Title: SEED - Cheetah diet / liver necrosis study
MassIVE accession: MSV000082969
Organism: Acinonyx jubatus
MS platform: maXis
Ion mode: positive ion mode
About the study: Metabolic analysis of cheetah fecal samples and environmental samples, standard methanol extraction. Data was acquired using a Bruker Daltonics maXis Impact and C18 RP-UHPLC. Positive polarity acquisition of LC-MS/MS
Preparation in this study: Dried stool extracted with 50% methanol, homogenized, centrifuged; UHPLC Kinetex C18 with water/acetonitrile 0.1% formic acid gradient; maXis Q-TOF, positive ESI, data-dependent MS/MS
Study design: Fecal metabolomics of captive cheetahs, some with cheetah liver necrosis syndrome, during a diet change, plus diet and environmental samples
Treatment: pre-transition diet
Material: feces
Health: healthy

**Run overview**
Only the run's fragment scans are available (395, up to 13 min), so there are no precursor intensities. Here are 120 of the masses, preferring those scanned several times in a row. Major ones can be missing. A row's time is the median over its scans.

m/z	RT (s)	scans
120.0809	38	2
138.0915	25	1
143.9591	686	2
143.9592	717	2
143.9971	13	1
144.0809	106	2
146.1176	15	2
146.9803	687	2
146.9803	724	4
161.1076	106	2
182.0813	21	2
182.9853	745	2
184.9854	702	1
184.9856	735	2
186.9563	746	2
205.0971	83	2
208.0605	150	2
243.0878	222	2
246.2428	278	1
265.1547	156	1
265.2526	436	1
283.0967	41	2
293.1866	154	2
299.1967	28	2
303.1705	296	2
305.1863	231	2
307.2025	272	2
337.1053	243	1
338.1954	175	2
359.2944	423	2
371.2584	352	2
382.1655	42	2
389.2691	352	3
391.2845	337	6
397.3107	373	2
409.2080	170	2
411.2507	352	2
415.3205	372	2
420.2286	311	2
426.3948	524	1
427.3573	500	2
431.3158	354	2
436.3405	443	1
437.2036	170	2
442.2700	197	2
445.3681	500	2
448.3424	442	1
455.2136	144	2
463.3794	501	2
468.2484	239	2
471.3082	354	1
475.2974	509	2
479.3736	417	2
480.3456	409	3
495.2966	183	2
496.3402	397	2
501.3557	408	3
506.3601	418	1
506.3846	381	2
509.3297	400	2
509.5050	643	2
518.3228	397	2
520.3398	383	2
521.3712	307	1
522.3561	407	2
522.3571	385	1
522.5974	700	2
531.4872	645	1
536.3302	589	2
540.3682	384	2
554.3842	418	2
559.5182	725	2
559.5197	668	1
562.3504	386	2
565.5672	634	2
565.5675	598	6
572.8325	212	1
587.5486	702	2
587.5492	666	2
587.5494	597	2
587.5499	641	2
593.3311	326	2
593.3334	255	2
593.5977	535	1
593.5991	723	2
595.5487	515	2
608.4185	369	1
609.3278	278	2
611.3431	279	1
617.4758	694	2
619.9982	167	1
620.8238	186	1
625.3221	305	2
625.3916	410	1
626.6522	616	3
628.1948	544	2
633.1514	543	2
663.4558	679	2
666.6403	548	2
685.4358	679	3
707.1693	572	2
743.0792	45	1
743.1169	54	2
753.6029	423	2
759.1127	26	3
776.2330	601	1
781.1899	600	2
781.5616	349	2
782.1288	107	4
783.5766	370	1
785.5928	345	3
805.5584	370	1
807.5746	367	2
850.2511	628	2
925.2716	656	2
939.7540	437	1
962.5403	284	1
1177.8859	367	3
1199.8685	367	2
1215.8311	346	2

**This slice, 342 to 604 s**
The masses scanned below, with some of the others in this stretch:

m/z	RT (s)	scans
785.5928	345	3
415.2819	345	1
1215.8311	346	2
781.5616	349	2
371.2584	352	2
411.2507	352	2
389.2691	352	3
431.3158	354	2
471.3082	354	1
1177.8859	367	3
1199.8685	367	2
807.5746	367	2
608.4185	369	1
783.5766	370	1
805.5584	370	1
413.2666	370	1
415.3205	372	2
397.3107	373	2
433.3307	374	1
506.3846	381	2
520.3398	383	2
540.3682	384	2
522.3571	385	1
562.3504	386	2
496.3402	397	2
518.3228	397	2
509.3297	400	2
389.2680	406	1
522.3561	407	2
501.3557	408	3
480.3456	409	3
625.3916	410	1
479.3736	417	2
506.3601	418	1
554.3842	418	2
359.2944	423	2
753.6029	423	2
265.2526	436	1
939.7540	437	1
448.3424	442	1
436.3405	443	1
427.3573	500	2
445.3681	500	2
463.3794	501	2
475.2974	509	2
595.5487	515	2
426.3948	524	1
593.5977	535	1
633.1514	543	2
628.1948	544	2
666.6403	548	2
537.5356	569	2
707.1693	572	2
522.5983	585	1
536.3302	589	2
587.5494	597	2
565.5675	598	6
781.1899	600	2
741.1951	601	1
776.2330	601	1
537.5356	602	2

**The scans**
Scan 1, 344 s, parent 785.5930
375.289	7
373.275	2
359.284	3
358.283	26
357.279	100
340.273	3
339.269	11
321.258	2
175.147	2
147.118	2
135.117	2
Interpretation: Ion formula C48H81O8+; adduct and structure open.
Annotated peaks:
  375.289 C24H39O3+
  357.279 C24H37O2+
  339.269 C24H35O+

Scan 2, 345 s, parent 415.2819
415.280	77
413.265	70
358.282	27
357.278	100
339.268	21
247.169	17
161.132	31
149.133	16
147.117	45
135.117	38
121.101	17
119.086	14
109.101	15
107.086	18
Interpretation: ChenoDeoxyCholic acid, CC(CCC(=O)O)C1CCC2C3C(O)CC4CC(O)CCC4(C)C3CCC12C or a close isomer (C24H40O4, [M+Na]+). Class: Steroids and steroid derivatives.
Annotated peaks:
  415.280 C24H40NaO4+ precursor
  357.278 C22H38NaO2+ (C2H2O2 lost)
  339.268 C24H35O+
  247.169 C16H23O2+ (C8H17NaO2 lost)
  161.132 C12H17+
  149.133 C11H17+
  147.117 C11H15+
  135.117 C10H15+
  121.101 C9H13+
  119.086 C9H11+
  109.101 C8H13+
  107.086 C8H11+

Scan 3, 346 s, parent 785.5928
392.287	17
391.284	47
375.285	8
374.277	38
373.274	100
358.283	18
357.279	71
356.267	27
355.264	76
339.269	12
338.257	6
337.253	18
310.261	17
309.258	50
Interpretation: Appears at about the same time as scan 2, and the two masses fit one molecule, C24H40O4, as [M+Na]+ there and [2M+H]+ here. So this ion is probably C48H81O8+.
Annotated peaks:
  391.284 C24H39O4+
  373.274 C24H37O3+
  357.279 C24H37O2+
  355.264 C24H35O2+
  339.269 C24H35O+
  337.253 C24H33O+
  309.258 C23H33+

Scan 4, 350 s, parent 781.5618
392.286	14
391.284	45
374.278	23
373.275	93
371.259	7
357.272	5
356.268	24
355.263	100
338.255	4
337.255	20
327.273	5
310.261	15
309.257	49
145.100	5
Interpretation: Ion formula C48H77O8+; adduct and structure open.
Annotated peaks:
  391.284 C24H39O4+
  373.275 C24H37O3+
  371.259 C24H35O3+
  355.263 C24H35O2+
  145.100 C11H13+

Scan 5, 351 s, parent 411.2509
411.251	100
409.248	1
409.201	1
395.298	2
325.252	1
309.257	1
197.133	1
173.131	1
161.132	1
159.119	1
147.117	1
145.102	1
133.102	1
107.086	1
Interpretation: Likely formula C24H36O4 ([M+Na]+, ion C24H36NaO4+).
Annotated peaks:
  325.252 C23H33O+ (CH3NaO3 lost)
  309.257 C23H33+ (CH3NaO4 lost)
  197.133 C15H17+
  161.132 C12H17+
  147.117 C11H15+
  145.102 C11H13+
  133.102 C10H13+
  107.086 C8H11+
Ranked candidates for C24H36O4 [M+Na]+:
  3,12-Diketocholanic acid, CC(CCC(=O)O)C1CCC2C3CCC4CC(=O)CCC4(C)C3CC(=O)C12C, p=0.45
  none of these, p=0.55

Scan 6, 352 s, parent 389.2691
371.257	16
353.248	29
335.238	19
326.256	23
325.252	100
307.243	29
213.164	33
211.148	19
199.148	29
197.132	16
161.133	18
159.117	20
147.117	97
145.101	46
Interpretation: Appears at about the same time as scan 5, and the two masses fit one molecule, C24H36O4, as [M+Na]+ there and [M+H]+ here. So this ion is probably C24H37O4+.
Annotated peaks:
  371.257 C24H35O3+ (H2O lost)
  353.248 C24H33O2+ (2 H2O lost)
  335.238 C24H31O+ (3 H2O lost)
  325.252 C23H33O+ (CH2O2 + H2O lost)
  307.243 C23H31+
  213.164 C16H21+ (C8H16O4 lost)
  211.148 C16H19+ (C8H18O4 lost)
  199.148 C15H19+ (C9H18O4 lost)
  197.132 C15H17+ (C9H20O4 lost)
  161.133 C12H17+
  159.117 C12H15+
  147.117 C11H15+
  145.101 C11H13+

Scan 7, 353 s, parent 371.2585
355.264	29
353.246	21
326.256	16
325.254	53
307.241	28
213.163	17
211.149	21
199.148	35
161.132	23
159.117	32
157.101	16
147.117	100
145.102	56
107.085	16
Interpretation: Ion formula C24H35O3+; adduct and structure open.
Annotated peaks:
  325.254 C23H33O+ (CH2O2 lost)
  213.163 C16H21+ (C8H14O3 lost)
  211.149 C16H19+ (C8H16O3 lost)
  199.148 C15H19+ (C9H16O3 lost)
  161.132 C12H17+
  159.117 C12H15+
  157.101 C12H13+
  147.117 C11H15+
  145.102 C11H13+
  107.085 C8H11+

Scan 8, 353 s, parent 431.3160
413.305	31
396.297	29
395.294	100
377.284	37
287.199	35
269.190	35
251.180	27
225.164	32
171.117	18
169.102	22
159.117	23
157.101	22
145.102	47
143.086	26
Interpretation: Ion formula C27H43O4+; adduct and structure open.
Annotated peaks:
  413.305 C27H41O3+ (H2O lost)
  395.294 C27H39O2+ (2 H2O lost)
  377.284 C27H37O+ (3 H2O lost)
  269.190 C19H25O+ (C8H18O3 lost)
  225.164 C17H21+
  171.117 C13H15+
  169.102 C13H13+
  159.117 C12H15+
  157.101 C12H13+
  145.102 C11H13+
  143.086 C11H11+

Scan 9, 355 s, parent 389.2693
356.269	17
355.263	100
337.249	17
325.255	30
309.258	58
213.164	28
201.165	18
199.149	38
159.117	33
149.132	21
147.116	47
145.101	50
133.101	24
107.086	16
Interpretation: Elutes with scan 5, and together they fit one molecule, C24H36O4, as [M+Na]+ there and [M+H]+ here. The ion is then C24H37O4+.
Annotated peaks:
  309.258 C23H33+ (CH4O4 lost)
  213.164 C16H21+ (C8H16O4 lost)
  199.149 C15H19+ (C9H18O4 lost)
  159.117 C12H15+
  149.132 C11H17+
  147.116 C11H15+
  145.101 C11H13+
  133.101 C10H13+
  107.086 C8H11+

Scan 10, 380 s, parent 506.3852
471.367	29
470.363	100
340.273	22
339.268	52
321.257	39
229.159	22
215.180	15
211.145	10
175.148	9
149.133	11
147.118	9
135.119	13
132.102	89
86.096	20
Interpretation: Likely leucinodeoxycholic acid, CC(C)CC(NC(=O)CCC(C)C1CCC2C3CCC4CC(O)CCC4(C)C3CC(O)C12C)C(=O)O or a close isomer (C30H51NO5, [M+H]+).
Annotated peaks:
  470.363 C30H48NO3+ (2 H2O lost)
  229.159 C16H21O+
  215.180 C16H23+
  175.148 C13H19+
  149.133 C11H17+
  147.118 C11H15+
  132.102 C6H14NO2+
  86.096 C5H12N+

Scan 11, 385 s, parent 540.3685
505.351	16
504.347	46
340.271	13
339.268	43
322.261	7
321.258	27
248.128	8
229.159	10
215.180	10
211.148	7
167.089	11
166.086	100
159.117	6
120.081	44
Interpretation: Neutral formula C33H49NO5 ([M+H]+); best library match Phe-DCA, SMILES CC(CCC(=O)NC(Cc1ccccc1)C(=O)O)C1CCC2C3CCC4CC(O)CCC4(C)C3CC(O)C12C. Ambiguous: Phenylalanine conjugated chenodeoxycholic acid (CC(CCC(=O)NC(Cc1ccccc1)C(=O)O)C1CCC2C3C(O)CC4CC(O)CCC4(C)C3CCC12C) fits too.
Annotated peaks:
  504.347 C33H46NO3+ (2 H2O lost)
  339.268 C24H35O+
  321.258 C24H33+
  248.128 C14H18NO3+
  229.159 C16H21O+
  215.180 C16H23+
  211.148 C16H19+
  166.086 C9H12NO2+
  159.117 C12H15+
  120.081 C8H10N+

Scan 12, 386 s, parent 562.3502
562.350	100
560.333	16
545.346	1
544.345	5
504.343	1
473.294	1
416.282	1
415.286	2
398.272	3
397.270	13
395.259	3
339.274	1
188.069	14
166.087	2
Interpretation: Appears at about the same time as scan 11, and the two masses fit one molecule, C33H49NO5, as [M+H]+ there and [M+Na]+ here. That would make the ion C33H49NNaO5+.

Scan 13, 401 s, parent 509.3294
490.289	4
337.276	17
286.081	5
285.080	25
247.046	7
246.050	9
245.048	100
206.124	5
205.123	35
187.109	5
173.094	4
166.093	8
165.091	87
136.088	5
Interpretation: Likely formula C29H48O5S ([M+H]+, ion C29H49O5S+).
Annotated peaks:
  285.080 C13H17O5S+
  245.048 C10H13O5S+
  205.123 C13H17O2+
  165.091 C10H13O2+
Ranked candidates for C29H48O5S [M+H]+:
  Cc1c(C)c2c(c(C)c1OS(=O)(=O)O)CCC(C)(C=CCC(C)CCCC(C)CCCC(C)C)O2 (in silico), p=0.10
  none of these, p=0.90

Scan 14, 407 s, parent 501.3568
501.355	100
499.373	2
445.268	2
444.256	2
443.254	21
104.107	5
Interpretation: Tentative composition C29H50NaO5+. This ion alone may not settle the call.

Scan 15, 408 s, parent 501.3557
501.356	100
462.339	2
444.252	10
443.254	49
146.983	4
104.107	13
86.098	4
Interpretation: Ion formula C29H50NaO5+; adduct and structure open. This ion alone may not settle the call.

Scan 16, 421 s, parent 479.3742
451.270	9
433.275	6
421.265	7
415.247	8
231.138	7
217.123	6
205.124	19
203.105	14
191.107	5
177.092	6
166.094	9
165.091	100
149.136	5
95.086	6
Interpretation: Tentatively Cc1c(C)c2c(c(C)c1O)CCC(C)(CCCC(C)CCCC(C)(O)CCC(O)C(C)(C)O)O2 or a related isomer (C29H50O5, [M+H]+). A better scan would help confirm this.
Annotated peaks:
  231.138 C15H19O2+
  217.123 C14H17O2+
  191.107 C12H15O2+
  177.092 C11H13O2+
  165.091 C10H13O2+
  95.086 C7H11+
Ranked candidates for C29H50O5 [M+H]+:
  Cc1c(C)c2c(c(C)c1O)CCC(C)(CCCC(C)CCCC(C)(O)CCC(O)C(C)(C)O)O2, p=0.37
  Cc1c(C)c2c(c(C)c1O)CCC(C)(CCCC(CO)CCCC(CO)CCCC(C)CO)O2, p=0.07
  CCC(O)C(O)CCC(C)(O)CCCC(C)CCCC1(C)CCc2c(C)c(O)c(C)c(C)c2O1, p=0.05
  none of these, p=0.51

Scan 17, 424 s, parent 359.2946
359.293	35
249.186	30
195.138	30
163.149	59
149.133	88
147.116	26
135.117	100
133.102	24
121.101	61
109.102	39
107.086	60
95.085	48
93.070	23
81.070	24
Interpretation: Tentatively Lithocholic acid, CC(CCC(=O)O)C1CCC2C3CCC4CC(O)CCC4(C)C3CCC12C (C24H40O3, [M+H-H2O]+).
Annotated peaks:
  359.293 C24H39O2+ precursor
  249.186 C16H25O2+ (C8H14 lost)
  195.138 C12H19O2+ (C12H20 lost)
  163.149 C12H19+ (C12H20O2 lost)
  149.133 C11H17+
  147.116 C11H15+
  135.117 C10H15+
  133.102 C10H13+
  121.101 C9H13+
  109.102 C8H13+
  107.086 C8H11+
  95.085 C7H11+
  93.070 C7H9+
  81.070 C6H9+
Ranked candidates for C24H40O3 [M+H-H2O]+:
  Lithocholic acid, CC(CCC(=O)O)C1CCC2C3CCC4CC(O)CCC4(C)C3CCC12C, p=0.59
  CC(CCC(=O)O)C1CCC2C3CCC4CCCC(O)C4(C)C3CCC12C, p=0.04
  7alpha-Hydroxy-5beta-cholan-24-oic Acid, CC(CCC(=O)O)C1CCC2C3C(O)CC4CCCCC4(C)C3CCC12C, p=0.03
  none of these, p=0.34

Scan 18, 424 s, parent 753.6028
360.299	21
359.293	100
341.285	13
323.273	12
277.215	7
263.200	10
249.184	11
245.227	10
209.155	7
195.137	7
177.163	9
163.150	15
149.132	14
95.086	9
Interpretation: Comes out with scan 17, and the two masses fit one molecule, C24H40O3, as [M+H-H2O]+ there and [2M+H]+ here. That would make the ion C48H81O6+.

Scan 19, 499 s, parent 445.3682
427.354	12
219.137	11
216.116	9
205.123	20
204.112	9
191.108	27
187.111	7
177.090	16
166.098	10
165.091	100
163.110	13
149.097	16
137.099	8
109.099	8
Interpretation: Likely formula C29H48O3 ([M+H]+, ion C29H49O3+). A better scan would help confirm this.
Annotated peaks:
  205.123 C13H17O2+
  191.108 C12H15O2+
  187.111 C13H15O+
  165.091 C10H13O2+
Ranked candidates for C29H48O3 [M+H]+:
  Cc1c(C)c2c(c(C)c1O)CCC(C)(CCCC(C)CCCC(C)CCCC(C)C=O)O2 (in silico), p=0.08
  Cc1c(C)c2c(c(C)c1O)CCC(C)(CCCC(C)CCCC(C)CCCC1(C)CO1)O2 (in silico), p=0.04
  Cc1c(C)c2c(c(C)c1O)CC(=O)C(C)(CCCC(C)CCCC(C)CCCC(C)C)O2, p=0.03
  none of these, p=0.85

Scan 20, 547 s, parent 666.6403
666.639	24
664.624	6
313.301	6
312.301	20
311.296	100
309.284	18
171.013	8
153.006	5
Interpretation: Tentative composition C42H84NO4+.
Annotated peaks:
  666.639 C42H84NO4+ precursor
  311.296 C20H39O2+

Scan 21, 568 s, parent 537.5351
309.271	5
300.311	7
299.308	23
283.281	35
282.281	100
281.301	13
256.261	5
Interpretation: Ion formula C34H69N2O2+; adduct and structure open. A better scan would help confirm this.

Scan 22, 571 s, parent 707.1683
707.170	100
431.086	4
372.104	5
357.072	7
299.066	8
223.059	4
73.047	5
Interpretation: Reads as siloxane background ion. A better scan would help confirm this.

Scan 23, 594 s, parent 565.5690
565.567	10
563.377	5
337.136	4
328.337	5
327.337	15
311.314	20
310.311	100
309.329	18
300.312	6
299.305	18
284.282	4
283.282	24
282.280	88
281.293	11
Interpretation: Likely N-[2-(hexadecanoylamino)ethyl]octadecanamide, CCCCCCCCCCCCCCCCCC(=O)NCCNC(=O)CCCCCCCCCCCCCCC or a close isomer (C36H72N2O2, [M+H]+). Class: Fatty Acyls.
Annotated peaks:
  565.567 C36H73N2O2+ precursor
  327.337 C20H43N2O+
  310.311 C20H40NO+
  299.305 C18H39N2O+
  282.280 C18H36NO+

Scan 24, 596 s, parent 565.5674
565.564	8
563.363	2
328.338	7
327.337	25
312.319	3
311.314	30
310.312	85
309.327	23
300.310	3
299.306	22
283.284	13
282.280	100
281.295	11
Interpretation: Likely N-[2-(hexadecanoylamino)ethyl]octadecanamide, CCCCCCCCCCCCCCCCCC(=O)NCCNC(=O)CCCCCCCCCCCCCCC or a close isomer (C36H72N2O2, [M+H]+).
Annotated peaks:
  565.564 C36H73N2O2+ precursor
  327.337 C20H43N2O+
  309.327 C20H41N2+
  299.306 C18H39N2O+
  282.280 C18H36NO+
  281.295 C18H37N2+

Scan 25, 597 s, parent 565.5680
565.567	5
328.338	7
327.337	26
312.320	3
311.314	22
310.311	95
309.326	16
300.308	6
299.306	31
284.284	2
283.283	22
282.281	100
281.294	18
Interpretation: Tentative composition C36H73N2O2+. This spectrum alone may not be enough to confirm it.
Annotated peaks:
  565.567 C36H73N2O2+ precursor
  327.337 C20H43N2O+
  310.311 C20H40NO+
  309.326 C20H41N2+
  299.306 C18H39N2O+
  281.294 C18H37N2+
Ranked candidates for C36H72N2O2 [M+H]+:
  N-[2-(hexadecanoylamino)ethyl]octadecanamide, CCCCCCCCCCCCCCCCCC(=O)NCCNC(=O)CCCCCCCCCCCCCCC, p=0.11
  CCCCCCCCCCCCCCCC(=O)NCCN(CC)C(=O)CCCCCCCCCCCCCCC (in silico), p=0.05
  none of these, p=0.84

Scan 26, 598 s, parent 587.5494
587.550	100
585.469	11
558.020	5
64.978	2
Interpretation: Appears at about the same time as scan 23, and the two masses fit one molecule, C36H72N2O2, as [M+H]+ there and [M+Na]+ here. So this ion is probably C36H72N2NaO2+.

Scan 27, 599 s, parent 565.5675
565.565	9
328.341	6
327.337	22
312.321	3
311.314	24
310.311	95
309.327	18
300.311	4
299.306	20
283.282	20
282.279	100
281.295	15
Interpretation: Likely N-[2-(hexadecanoylamino)ethyl]octadecanamide, CCCCCCCCCCCCCCCCCC(=O)NCCNC(=O)CCCCCCCCCCCCCCC or a close isomer (C36H72N2O2, [M+H]+). Class: Fatty Acyls.
Annotated peaks:
  565.565 C36H73N2O2+ precursor
  327.337 C20H43N2O+
  310.311 C20H40NO+
  309.327 C20H41N2+
  299.306 C18H39N2O+
  282.279 C18H36NO+
  281.295 C18H37N2+

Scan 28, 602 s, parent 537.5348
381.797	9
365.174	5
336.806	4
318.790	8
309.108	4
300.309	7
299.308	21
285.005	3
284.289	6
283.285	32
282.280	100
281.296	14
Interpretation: Tentatively N-[2-(hexadecanoylamino)ethyl]hexadecanamide, CCCCCCCCCCCCCCCC(=O)NCCNC(=O)CCCCCCCCCCCCCCC or a related isomer (C34H68N2O2, [M+H]+).
Annotated peaks:
  282.280 C18H36NO+
  281.296 C18H37N2+

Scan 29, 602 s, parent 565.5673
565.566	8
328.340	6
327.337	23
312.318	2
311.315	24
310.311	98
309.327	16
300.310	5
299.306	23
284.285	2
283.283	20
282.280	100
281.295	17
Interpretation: Likely N-[2-(hexadecanoylamino)ethyl]octadecanamide, CCCCCCCCCCCCCCCCCC(=O)NCCNC(=O)CCCCCCCCCCCCCCC or a close isomer (C36H72N2O2, [M+H]+).
Annotated peaks:
  565.566 C36H73N2O2+ precursor
  327.337 C20H43N2O+
  310.311 C20H40NO+
  309.327 C20H41N2+
  299.306 C18H39N2O+
  282.280 C18H36NO+
  281.295 C18H37N2+

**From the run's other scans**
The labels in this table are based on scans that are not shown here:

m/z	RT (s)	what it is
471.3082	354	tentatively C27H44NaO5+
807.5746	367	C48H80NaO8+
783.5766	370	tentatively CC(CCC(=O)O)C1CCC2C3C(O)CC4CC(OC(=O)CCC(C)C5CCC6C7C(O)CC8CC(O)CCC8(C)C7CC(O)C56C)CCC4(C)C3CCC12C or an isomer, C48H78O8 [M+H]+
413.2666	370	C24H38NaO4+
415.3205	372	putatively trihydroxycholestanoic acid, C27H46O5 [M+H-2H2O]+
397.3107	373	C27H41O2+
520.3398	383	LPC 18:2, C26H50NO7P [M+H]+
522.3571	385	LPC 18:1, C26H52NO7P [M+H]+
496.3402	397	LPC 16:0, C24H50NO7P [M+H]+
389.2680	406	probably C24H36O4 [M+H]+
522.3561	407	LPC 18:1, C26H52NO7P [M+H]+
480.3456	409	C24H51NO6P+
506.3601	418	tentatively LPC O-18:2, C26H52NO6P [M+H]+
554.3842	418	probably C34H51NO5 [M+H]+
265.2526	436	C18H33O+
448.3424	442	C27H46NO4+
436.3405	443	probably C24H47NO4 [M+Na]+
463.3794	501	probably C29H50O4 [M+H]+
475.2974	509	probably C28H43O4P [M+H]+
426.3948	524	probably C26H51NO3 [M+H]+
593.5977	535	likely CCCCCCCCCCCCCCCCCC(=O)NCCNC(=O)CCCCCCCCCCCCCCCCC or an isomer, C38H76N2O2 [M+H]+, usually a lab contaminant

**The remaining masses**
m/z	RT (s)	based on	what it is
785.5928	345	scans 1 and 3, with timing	probably [2M+H]+ of the molecule that gives 415.2819 (ChenoDeoxyCholic acid or an isomer)
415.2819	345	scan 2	ChenoDeoxyCholic acid or an isomer, C24H40O4 [M+Na]+
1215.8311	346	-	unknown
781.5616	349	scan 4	C48H77O8+
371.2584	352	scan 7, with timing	probably [M+H-H2O]+ of the molecule that gives 389.2691 (C24H36O4)
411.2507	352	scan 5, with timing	probably [M+Na]+ of the molecule that gives 389.2691 (C24H36O4)
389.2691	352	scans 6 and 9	probably C24H36O4 [M+H]+
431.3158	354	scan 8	C27H43O4+
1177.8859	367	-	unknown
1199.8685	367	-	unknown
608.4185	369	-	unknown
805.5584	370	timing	probably [M+Na]+ of the molecule that gives 783.5766 (C48H78O8)
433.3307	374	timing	probably [M+H-H2O]+ of the molecule that gives 415.3205 (putatively trihydroxycholestanoic acid)
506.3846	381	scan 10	likely leucinodeoxycholic acid or an isomer, C30H51NO5 [M+H]+
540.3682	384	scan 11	putatively Phe-DCA or an isomer, C33H49NO5 [M+H]+
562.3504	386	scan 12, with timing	probably [M+Na]+ of the molecule that gives 540.3682 (putatively Phe-DCA or an isomer)
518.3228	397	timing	probably [M+Na]+ of the molecule that gives 496.3402 (LPC 16:0)
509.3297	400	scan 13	probably C29H48O5S [M+H]+
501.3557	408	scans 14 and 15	tentatively C29H50NaO5+
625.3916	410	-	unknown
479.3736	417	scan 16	tentatively Cc1c(C)c2c(c(C)c1O)CCC(C)(CCCC(C)CCCC(C)(O)CCC(O)C(C)(C)O)O2 or an isomer, C29H50O5 [M+H]+
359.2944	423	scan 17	tentatively Lithocholic acid, C24H40O3 [M+H-H2O]+
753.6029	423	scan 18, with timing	probably [2M+H]+ of the molecule that gives 359.2944 (tentatively Lithocholic acid)
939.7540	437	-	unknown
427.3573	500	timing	probably [M+H-2H2O]+ of the molecule that gives 463.3794 (C29H50O4)
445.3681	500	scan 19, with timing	probably [M+H-H2O]+ of the molecule that gives 463.3794 (C29H50O4)
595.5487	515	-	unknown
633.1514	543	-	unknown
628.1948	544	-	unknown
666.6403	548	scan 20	tentatively C42H84NO4+
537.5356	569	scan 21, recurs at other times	probably C34H69N2O2+ (perhaps background, or a peak's tail)
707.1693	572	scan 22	probably a siloxane background ion
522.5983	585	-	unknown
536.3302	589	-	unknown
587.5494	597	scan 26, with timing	probably [M+Na]+ of the molecule that gives 565.5675 (likely N-[2-(hexadecanoylamino)ethyl]octadecanamide or an isomer), usually a lab contaminant
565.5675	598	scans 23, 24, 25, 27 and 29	likely N-[2-(hexadecanoylamino)ethyl]octadecanamide or an isomer, C36H72N2O2 [M+H]+, usually a lab contaminant
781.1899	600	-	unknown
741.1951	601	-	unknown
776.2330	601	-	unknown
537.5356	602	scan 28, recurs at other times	tentatively N-[2-(hexadecanoylamino)ethyl]hexadecanamide or an isomer, C34H68N2O2 [M+H]+, usually a lab contaminant (perhaps background, or a peak's tail)

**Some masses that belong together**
- At 345 s, 2 masses probably come from one molecule, ChenoDeoxyCholic acid or an isomer (C24H40O4): 415.2819 [M+Na]+ and 785.5928 [2M+H]+.
- At 352 s, 3 masses probably come from one molecule, C24H36O4: 389.2691 [M+H]+, 411.2507 [M+Na]+ and 371.2584 [M+H-H2O]+.
- At 370 s, 2 masses probably come from one molecule, tentatively CC(CCC(=O)O)C1CCC2C3C(O)CC4CC(OC(=O)CCC(C)C5CCC6C7C(O)CC8CC(O)CCC8(C)C7CC(O)C56C)CCC4(C)C3CCC12C or an isomer (C48H78O8): 783.5766 [M+H]+ and 805.5584 [M+Na]+.
- At 372 s, 2 masses probably come from one molecule, putatively trihydroxycholestanoic acid (C27H46O5): 415.3205 [M+H-2H2O]+ and 433.3307 [M+H-H2O]+.
- At 384 s, 2 masses probably come from one molecule, putatively Phe-DCA or an isomer (C33H49NO5): 540.3682 [M+H]+ and 562.3504 [M+Na]+.
- At 397 s, 2 masses probably come from one molecule, LPC 16:0 (C24H50NO7P): 496.3402 [M+H]+ and 518.3228 [M+Na]+.
- At 423 s, 2 masses probably come from one molecule, tentatively Lithocholic acid (C24H40O3): 359.2944 [M+H-H2O]+ and 753.6029 [2M+H]+.
- At 501 s, 3 masses probably come from one molecule, C29H50O4: 463.3794 [M+H]+, 445.3681 [M+H-H2O]+ and 427.3573 [M+H-2H2O]+.
- At 598 s, 2 masses probably come from one molecule, likely N-[2-(hexadecanoylamino)ethyl]octadecanamide or an isomer (C36H72N2O2), usually a lab contaminant: 565.5675 [M+H]+ and 587.5494 [M+Na]+.